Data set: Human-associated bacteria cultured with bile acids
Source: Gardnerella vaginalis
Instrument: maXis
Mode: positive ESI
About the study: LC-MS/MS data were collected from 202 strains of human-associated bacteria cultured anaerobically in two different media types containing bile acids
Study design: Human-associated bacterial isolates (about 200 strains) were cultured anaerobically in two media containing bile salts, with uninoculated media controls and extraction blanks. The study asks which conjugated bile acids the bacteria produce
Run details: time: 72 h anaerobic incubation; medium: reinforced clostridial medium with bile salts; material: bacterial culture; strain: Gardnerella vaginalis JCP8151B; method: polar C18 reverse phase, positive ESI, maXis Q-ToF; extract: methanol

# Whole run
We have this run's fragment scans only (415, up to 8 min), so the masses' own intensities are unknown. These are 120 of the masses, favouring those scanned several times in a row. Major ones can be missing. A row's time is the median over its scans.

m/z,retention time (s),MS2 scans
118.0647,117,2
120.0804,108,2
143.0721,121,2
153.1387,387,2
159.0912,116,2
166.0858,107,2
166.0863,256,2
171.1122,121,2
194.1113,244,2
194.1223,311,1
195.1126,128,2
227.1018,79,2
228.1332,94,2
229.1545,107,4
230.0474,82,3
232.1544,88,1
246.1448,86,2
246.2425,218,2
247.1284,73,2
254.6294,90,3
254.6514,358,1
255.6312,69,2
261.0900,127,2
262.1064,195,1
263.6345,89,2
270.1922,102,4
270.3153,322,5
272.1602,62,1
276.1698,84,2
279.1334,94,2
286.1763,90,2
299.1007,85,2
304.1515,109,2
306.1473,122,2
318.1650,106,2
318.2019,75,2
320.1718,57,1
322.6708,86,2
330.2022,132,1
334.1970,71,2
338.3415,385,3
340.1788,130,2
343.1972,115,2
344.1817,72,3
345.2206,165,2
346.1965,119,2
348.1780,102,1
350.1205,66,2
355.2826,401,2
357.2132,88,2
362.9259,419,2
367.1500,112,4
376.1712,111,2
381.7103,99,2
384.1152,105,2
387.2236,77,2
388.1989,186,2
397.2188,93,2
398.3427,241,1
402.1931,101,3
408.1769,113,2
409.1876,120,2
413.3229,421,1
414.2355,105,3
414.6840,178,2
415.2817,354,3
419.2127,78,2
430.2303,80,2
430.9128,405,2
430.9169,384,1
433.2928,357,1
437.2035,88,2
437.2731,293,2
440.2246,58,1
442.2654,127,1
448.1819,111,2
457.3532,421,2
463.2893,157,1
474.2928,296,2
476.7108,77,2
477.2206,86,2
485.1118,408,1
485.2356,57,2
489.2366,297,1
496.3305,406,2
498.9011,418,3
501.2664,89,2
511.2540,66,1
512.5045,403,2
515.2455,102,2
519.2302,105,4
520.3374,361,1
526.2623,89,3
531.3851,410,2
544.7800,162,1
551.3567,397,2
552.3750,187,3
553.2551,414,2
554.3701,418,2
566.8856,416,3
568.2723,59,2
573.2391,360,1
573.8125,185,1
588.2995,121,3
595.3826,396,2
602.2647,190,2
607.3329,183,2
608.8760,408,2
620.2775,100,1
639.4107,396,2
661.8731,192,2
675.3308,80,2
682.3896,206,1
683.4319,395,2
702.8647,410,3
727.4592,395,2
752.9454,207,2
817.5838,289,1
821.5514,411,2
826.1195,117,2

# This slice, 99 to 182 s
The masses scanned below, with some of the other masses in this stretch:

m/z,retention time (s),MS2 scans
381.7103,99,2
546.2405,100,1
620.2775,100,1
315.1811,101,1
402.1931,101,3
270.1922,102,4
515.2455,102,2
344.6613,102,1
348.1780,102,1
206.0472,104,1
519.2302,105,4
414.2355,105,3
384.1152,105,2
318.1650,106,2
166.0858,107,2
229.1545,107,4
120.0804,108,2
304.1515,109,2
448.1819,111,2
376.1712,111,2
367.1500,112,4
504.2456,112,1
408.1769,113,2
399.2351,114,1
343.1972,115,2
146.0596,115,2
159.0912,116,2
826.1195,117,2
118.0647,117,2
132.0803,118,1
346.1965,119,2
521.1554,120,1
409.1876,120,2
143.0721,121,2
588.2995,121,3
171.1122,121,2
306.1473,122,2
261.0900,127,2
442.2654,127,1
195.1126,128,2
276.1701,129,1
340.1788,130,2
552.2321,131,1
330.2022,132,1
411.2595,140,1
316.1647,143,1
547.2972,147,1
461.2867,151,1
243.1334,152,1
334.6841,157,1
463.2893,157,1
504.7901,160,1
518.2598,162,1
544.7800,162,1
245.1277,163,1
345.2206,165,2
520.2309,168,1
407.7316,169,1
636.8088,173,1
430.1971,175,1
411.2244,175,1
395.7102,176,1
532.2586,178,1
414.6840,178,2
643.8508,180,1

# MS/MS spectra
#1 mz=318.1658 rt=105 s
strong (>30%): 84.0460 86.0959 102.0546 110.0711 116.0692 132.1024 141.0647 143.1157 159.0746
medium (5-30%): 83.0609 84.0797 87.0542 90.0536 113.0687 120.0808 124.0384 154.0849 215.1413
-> Best ion formula, uncertain: C13H24N3O6+.

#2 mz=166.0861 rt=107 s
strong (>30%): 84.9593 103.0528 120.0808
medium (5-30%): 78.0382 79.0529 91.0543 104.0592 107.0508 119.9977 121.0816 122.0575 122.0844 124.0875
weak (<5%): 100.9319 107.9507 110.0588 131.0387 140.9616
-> Ion formula C9H12NO2+; adduct and structure open. A better scan would help confirm this.

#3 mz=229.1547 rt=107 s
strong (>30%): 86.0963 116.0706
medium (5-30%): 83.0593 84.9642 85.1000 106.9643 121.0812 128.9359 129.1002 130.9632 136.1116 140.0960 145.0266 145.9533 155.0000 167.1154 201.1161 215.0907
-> C11H21N2O3+; most likely C11H20N2O3 as [M+H]+. No structure assigned. Estimated probability 0.79. Likely class: Carboxylic acids and derivatives.
Peak assignments:
  136.1116 = C9H14N+ (loss of C2H7NO3)
  116.0706 = C5H10NO2+
  86.0963 = C5H12N+
Ranked candidates for C11H20N2O3 [M+H]+:
  0.07 H-Ile-Pro-OH, CCC(C)C(N)C(=O)N1CCCC1C(=O)O
  0.06 Leucylproline, CC(C)CC(N)C(=O)N1CCCC1C(=O)O
  0.87 none of these

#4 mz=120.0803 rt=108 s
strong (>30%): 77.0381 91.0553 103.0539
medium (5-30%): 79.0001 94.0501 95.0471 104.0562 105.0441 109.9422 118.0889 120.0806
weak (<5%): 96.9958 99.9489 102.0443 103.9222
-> Ion formula C8H10N+; adduct and structure open. A better scan would help confirm this. Estimated probability 0.97.
Peak assignments:
  120.0806 = precursor
  103.0539 = C8H7+ (loss of NH3)
  77.0381 = C6H5+ (loss of C2H5N)

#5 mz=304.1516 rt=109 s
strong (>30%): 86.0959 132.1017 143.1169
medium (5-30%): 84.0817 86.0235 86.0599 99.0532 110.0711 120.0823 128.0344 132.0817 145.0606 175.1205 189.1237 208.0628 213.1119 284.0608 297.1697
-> Best ion formula, uncertain: C12H22N3O6+. A better scan would help confirm this. Estimated probability 0.88.
Peak assignments:
  213.1119 = C11H17O4+ (loss of CH5N3O2)
  189.1237 = C8H17N2O3+
  145.0606 = C5H9N2O3+
  143.1169 = C7H15N2O+
  132.1017 = C6H14NO2+
  132.0817 = C9H10N+
  128.0344 = C5H6NO3+
  110.0711 = C5H8N3+
  86.0959 = C5H12N+
  86.0599 = C4H8NO+
  86.0235 = C3H4NO2+
  84.0817 = C5H10N+
Ranked candidates for C12H21N3O6 [M+H]+:
  0.05 Asp-Gly-Leu, CC(C)CC(NC(=O)CNC(=O)C(N)CC(=O)O)C(=O)O
  0.04 Gly-Asp-Ile, CCC(C)C(NC(=O)C(CC(=O)O)NC(=O)CN)C(=O)O
  0.04 Asp-Gly-Ile, CCC(C)C(NC(=O)CNC(=O)C(N)CC(=O)O)C(=O)O
  0.87 none of these

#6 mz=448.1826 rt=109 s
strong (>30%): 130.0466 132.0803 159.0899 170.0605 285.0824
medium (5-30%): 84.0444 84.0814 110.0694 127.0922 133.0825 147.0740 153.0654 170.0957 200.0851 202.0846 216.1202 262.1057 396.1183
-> Best ion formula, uncertain: C20H26N5O7+. Estimated probability 0.50.
Peak assignments:
  285.0824 = C10H13N4O6+
  170.0957 = C12H12N+
  170.0605 = C11H8NO+
  153.0654 = C7H9N2O2+
  132.0803 = C9H10N+
  84.0814 = C5H10N+
  84.0444 = C4H6NO+
Ranked candidates for C20H25N5O7 [M+H]+:
  0.22 NC(=O)CCC(NC(=O)C(CC(=O)O)NC(=O)C(N)Cc1c[nH]c2ccccc12)C(=O)O
  0.04 NC(=O)CC(NC(=O)C(CCC(=O)O)NC(=O)C(N)Cc1c[nH]c2ccccc12)C(=O)O
  0.03 NC(=O)CCC(NC(=O)C(Cc1c[nH]c2ccccc12)NC(=O)C(N)CC(=O)O)C(=O)O
  0.71 none of these

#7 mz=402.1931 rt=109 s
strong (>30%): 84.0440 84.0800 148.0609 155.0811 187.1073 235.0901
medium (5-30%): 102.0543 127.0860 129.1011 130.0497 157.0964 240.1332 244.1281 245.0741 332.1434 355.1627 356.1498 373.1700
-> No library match. Formula: undetermined. Neutral losses: C2H6O to 356.1498. Fragments with one fitting formula: 130.0497 C5H8NO3+, 102.0543 C4H8NO2+, 84.0800 C5H10N+, 84.0440 C4H6NO+.

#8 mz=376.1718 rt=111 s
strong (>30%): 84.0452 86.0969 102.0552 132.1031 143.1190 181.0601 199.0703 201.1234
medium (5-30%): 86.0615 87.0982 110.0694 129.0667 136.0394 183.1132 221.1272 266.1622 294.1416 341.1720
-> Best ion formula, uncertain: C15H26N3O8+. Estimated probability 0.58.
Peak assignments:
  266.1622 = C14H22N2O3+•
  221.1272 = C12H17N2O2+
  201.1234 = C9H17N2O3+
  199.0703 = C8H11N2O4+
  183.1132 = C9H15N2O2+
  181.0601 = C8H9N2O3+
  136.0394 = C7H6NO2+
  129.0667 = C5H9N2O2+
  102.0552 = C4H8NO2+
  86.0969 = C5H12N+
  84.0452 = C4H6NO+
Ranked candidates for C15H25N3O8 [M+H]+:
  0.22 Glu-Asp-Ile, CCC(C)C(NC(=O)C(CC(=O)O)NC(=O)C(N)CCC(=O)O)C(=O)O
  0.11 Glu-Asp-Leu, CC(C)CC(NC(=O)C(CC(=O)O)NC(=O)C(N)CCC(=O)O)C(=O)O
  0.03 Leu-Asp-Glu, CC(C)CC(N)C(=O)NC(CC(=O)O)C(=O)NC(CCC(=O)O)C(=O)O
  0.64 none of these

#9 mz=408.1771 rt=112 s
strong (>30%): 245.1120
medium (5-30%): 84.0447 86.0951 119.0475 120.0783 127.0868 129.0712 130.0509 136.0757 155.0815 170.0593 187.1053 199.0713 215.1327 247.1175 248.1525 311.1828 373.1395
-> C19H26N3O7+; most likely C19H25N3O7 as [M+H]+. No structure assigned. Estimated probability 0.79.
Peak assignments:
  373.1395 = C19H21N2O6+ (loss of H2O + NH3)
  245.1120 = C10H17N2O5+
  199.0713 = C8H11N2O4+
  170.0593 = C11H8NO+
  155.0815 = C7H11N2O2+
  136.0757 = C8H10NO+
  127.0868 = C6H11N2O+
  84.0447 = C4H6NO+
Ranked candidates for C19H25N3O7 [M+H]+:
  0.21 Tyr-Pro-Glu, NC(Cc1ccc(O)cc1)C(=O)N1CCCC1C(=O)NC(CCC(=O)O)C(=O)O
  0.10 Tyr-Glu-Pro, NC(Cc1ccc(O)cc1)C(=O)NC(CCC(=O)O)C(=O)N1CCCC1C(=O)O
  0.08 Glu-Tyr-Pro, NC(CCC(=O)O)C(=O)NC(Cc1ccc(O)cc1)C(=O)N1CCCC1C(=O)O
  0.61 none of these

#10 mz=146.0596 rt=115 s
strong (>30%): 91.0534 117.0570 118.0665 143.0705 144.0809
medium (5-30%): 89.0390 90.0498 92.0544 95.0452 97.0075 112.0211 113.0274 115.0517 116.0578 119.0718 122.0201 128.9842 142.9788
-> Ion formula C9H8NO+; adduct and structure open. A better scan would help confirm this.

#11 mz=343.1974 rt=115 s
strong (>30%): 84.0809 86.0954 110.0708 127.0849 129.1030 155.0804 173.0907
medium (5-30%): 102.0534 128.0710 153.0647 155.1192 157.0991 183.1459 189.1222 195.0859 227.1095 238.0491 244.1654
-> Best ion formula, uncertain: C15H27N4O5+. A better scan would help confirm this.

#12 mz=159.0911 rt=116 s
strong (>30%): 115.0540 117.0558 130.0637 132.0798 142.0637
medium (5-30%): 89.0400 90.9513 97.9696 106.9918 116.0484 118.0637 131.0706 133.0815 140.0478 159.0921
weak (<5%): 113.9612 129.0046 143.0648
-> Ion formula C10H11N2+; adduct and structure open. A better scan would help confirm this.

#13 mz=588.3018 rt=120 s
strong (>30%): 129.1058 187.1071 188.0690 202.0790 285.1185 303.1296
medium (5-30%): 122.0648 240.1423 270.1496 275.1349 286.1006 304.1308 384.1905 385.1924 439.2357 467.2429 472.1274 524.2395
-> Best ion formula, uncertain: C24H42N7O10+. A better scan would help confirm this. Estimated probability 0.65.
Peak assignments:
  385.1924 = C13H29N4O9+
  384.1905 = C21H26N3O4+
  275.1349 = C10H19N4O5+
  270.1496 = C17H20NO2+
  187.1071 = C8H15N2O3+

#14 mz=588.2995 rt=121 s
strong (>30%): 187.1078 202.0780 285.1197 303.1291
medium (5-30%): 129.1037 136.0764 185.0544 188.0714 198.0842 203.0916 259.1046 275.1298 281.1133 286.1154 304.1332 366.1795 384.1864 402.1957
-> Best ion formula, uncertain: C24H42N7O10+. A better scan would help confirm this. Estimated probability 0.66.
Peak assignments:
  366.1795 = C21H24N3O3+
  286.1154 = C10H16N5O5+
  285.1197 = C11H17N4O5+
  259.1046 = C9H15N4O5+
  188.0714 = C11H10NO2+
  187.1078 = C8H15N2O3+
  185.0544 = C5H7N5O3+•
  136.0764 = C8H10NO+

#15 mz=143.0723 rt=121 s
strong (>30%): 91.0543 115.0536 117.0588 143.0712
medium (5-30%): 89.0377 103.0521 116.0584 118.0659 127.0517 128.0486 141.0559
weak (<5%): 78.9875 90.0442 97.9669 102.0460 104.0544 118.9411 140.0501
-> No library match. Formula: undetermined. Fragments with one fitting formula: 128.0486 C9H6N+, 115.0536 C9H7+, 91.0543 C7H7+, 89.0377 C7H5+.

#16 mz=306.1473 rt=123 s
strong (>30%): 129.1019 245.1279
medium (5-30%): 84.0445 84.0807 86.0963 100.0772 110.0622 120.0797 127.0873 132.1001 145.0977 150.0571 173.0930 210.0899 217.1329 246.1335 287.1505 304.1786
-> Best ion formula, uncertain: C12H24N3O4S+. A better scan would help confirm this. Some main peaks are unassigned, so the spectrum may be mixed.

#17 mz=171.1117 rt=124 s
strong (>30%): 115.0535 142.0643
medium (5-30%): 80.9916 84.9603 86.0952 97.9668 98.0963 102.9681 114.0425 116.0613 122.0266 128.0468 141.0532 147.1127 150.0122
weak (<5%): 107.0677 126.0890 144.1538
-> Best ion formula, uncertain: C8H15N2O2+. Some main peaks are unassigned, so the spectrum may be mixed.

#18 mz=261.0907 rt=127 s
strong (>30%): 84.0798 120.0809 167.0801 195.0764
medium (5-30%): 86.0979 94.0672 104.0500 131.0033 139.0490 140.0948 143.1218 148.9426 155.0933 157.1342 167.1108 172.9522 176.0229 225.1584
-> Tentatively PyroGlu-Met, CSCCC(NC(=O)C1CCC(=O)N1)C(=O)O or a related isomer (C10H16N2O4S, [M+H]+). A better scan would help confirm this. Estimated probability 0.52.
Peak assignments:
  195.0764 = C9H11N2O3+
  157.1342 = C8H17N2O+
  120.0809 = C8H10N+
  104.0500 = C7H6N+
  84.0798 = C5H10N+
Ranked candidates for C10H16N2O4S [M+H]+:
  0.11 PyroGlu-Met, CSCCC(NC(=O)C1CCC(=O)N1)C(=O)O
  0.89 none of these

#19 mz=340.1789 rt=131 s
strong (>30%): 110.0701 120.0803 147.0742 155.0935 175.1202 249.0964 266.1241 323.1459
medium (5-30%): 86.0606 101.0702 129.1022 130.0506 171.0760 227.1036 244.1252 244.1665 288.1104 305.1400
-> Best ion formula, uncertain: C18H22N5O2+. A better scan would help confirm this.

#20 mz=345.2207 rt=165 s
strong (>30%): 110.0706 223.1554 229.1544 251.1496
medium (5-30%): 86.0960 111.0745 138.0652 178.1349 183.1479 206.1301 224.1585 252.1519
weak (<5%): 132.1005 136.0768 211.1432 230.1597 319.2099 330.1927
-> Probably not a sample metabolite as such: magnesium adduct ion, MgC13H34N2O5Na+. Estimated probability 0.51.

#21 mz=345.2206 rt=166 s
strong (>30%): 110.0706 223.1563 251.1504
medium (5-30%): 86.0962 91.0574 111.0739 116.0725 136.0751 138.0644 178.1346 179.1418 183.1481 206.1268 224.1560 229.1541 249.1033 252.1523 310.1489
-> Probably not a sample metabolite as such: magnesium adduct ion, MgC13H34N2O5Na+. Estimated probability 0.51.

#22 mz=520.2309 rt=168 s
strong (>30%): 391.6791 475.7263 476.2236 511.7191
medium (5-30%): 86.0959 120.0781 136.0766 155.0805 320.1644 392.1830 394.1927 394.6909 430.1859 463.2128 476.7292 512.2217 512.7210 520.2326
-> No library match. Formula: undetermined. Fragments with one fitting formula: 136.0766 C8H10NO+, 86.0959 C5H12N+.

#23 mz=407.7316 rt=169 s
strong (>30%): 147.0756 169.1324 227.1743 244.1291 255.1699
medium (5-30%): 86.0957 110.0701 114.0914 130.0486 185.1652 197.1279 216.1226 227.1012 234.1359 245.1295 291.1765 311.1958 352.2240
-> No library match. Formula: undetermined. Fragments with one fitting formula: 147.0756 C5H11N2O3+, 86.0957 C5H12N+.

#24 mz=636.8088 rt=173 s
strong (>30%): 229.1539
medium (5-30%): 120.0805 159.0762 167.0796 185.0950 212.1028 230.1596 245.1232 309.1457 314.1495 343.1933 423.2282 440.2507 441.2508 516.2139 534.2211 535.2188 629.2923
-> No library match. Formula: undetermined. Fragments with one fitting formula: 159.0762 C6H11N2O3+, 120.0805 C8H10N+.

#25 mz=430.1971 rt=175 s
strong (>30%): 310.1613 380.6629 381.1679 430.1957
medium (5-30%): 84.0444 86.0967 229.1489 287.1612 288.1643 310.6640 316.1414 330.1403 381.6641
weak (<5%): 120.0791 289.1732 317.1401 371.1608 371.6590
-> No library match. Formula: undetermined. Fragments with one fitting formula: 86.0967 C5H12N+, 84.0444 C4H6NO+.

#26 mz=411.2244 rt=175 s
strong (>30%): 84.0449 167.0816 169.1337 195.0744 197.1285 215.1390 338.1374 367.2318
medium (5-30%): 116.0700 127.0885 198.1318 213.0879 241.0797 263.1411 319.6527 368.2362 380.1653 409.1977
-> Best ion formula, uncertain: C19H31N4O6+. A better scan would help confirm this. Estimated probability 0.77.
Peak assignments:
  367.2318 = C18H31N4O4+ (loss of CO2)
  263.1411 = C17H17N3+•
  215.1390 = C10H19N2O3+
  213.0879 = C9H13N2O4+
  197.1285 = C10H17N2O2+
  169.1337 = C9H17N2O+
  167.0816 = C8H11N2O2+
  116.0700 = C5H10NO2+
  84.0449 = C4H6NO+

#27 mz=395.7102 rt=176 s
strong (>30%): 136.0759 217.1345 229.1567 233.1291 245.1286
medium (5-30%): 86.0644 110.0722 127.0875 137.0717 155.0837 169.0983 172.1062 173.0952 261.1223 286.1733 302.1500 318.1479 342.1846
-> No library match. Formula: undetermined. Fragments with one fitting formula: 136.0759 C8H10NO+, 127.0875 C6H11N2O+.

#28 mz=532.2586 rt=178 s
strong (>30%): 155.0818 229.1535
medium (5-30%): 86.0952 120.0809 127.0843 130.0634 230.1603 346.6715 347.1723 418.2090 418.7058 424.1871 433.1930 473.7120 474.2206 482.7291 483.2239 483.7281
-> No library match. Formula: undetermined. Fragments with one fitting formula: 120.0809 C8H10N+.

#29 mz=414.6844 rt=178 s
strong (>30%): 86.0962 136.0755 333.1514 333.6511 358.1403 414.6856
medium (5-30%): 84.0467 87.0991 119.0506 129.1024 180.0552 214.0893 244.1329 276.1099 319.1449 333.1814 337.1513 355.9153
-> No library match. Formula: undetermined. Fragments with one fitting formula: 129.1024 C6H13N2O+, 86.0962 C5H12N+.

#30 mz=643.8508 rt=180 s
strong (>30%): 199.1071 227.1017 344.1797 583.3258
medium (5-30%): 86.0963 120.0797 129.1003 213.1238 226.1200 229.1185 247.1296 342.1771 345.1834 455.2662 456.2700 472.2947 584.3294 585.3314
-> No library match. Formula: undetermined. Fragments with one fitting formula: 86.0963 C5H12N+.

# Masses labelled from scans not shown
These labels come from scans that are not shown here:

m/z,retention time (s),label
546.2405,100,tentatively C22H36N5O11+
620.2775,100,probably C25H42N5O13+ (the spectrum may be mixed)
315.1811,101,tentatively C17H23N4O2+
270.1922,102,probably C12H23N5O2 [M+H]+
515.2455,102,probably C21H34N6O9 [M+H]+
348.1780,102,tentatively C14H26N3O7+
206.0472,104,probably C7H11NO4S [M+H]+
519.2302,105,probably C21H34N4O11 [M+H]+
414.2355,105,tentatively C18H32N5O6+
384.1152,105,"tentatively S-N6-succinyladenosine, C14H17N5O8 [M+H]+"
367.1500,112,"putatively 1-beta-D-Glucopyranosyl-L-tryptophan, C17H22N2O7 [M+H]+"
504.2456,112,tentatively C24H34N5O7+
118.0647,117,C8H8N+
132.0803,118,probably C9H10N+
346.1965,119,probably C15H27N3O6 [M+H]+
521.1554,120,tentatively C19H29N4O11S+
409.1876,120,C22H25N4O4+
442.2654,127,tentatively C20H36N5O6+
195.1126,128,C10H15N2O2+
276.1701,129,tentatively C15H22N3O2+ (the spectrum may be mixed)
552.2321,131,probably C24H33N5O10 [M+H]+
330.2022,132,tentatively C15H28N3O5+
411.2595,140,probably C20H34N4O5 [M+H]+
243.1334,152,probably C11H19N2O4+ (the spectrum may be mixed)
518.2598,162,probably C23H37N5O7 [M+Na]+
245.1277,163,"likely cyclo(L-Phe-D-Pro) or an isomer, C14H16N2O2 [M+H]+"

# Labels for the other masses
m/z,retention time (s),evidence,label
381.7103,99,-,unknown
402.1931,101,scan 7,unknown
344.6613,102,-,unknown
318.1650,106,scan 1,tentatively C13H24N3O6+
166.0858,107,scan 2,probably C9H12NO2+
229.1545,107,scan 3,probably C11H20N2O3 [M+H]+
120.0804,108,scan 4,probably C8H10N+
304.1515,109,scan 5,tentatively C12H22N3O6+
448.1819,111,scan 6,tentatively C20H26N5O7+
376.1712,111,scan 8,tentatively C15H26N3O8+
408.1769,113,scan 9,probably C19H25N3O7 [M+H]+
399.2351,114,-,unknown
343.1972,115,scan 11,tentatively C15H27N4O5+
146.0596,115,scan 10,probably C9H8NO+
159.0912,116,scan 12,probably C10H11N2+
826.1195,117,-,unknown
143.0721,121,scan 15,unknown
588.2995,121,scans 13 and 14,tentatively C24H42N7O10+
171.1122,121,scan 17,tentatively C8H15N2O2+ (the spectrum may be mixed)
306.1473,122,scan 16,tentatively C12H24N3O4S+ (the spectrum may be mixed)
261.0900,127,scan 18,"tentatively PyroGlu-Met or an isomer, C10H16N2O4S [M+H]+"
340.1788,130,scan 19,tentatively C18H22N5O2+
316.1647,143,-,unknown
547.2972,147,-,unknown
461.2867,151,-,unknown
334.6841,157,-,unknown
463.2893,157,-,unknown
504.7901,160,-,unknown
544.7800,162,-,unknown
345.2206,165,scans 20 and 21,probably a magnesium adduct ion
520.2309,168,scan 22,unknown
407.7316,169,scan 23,unknown
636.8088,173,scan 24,unknown
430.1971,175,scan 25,unknown
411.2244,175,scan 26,tentatively C19H31N4O6+
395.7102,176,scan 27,unknown
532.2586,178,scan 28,unknown
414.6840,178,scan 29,unknown
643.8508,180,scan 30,unknown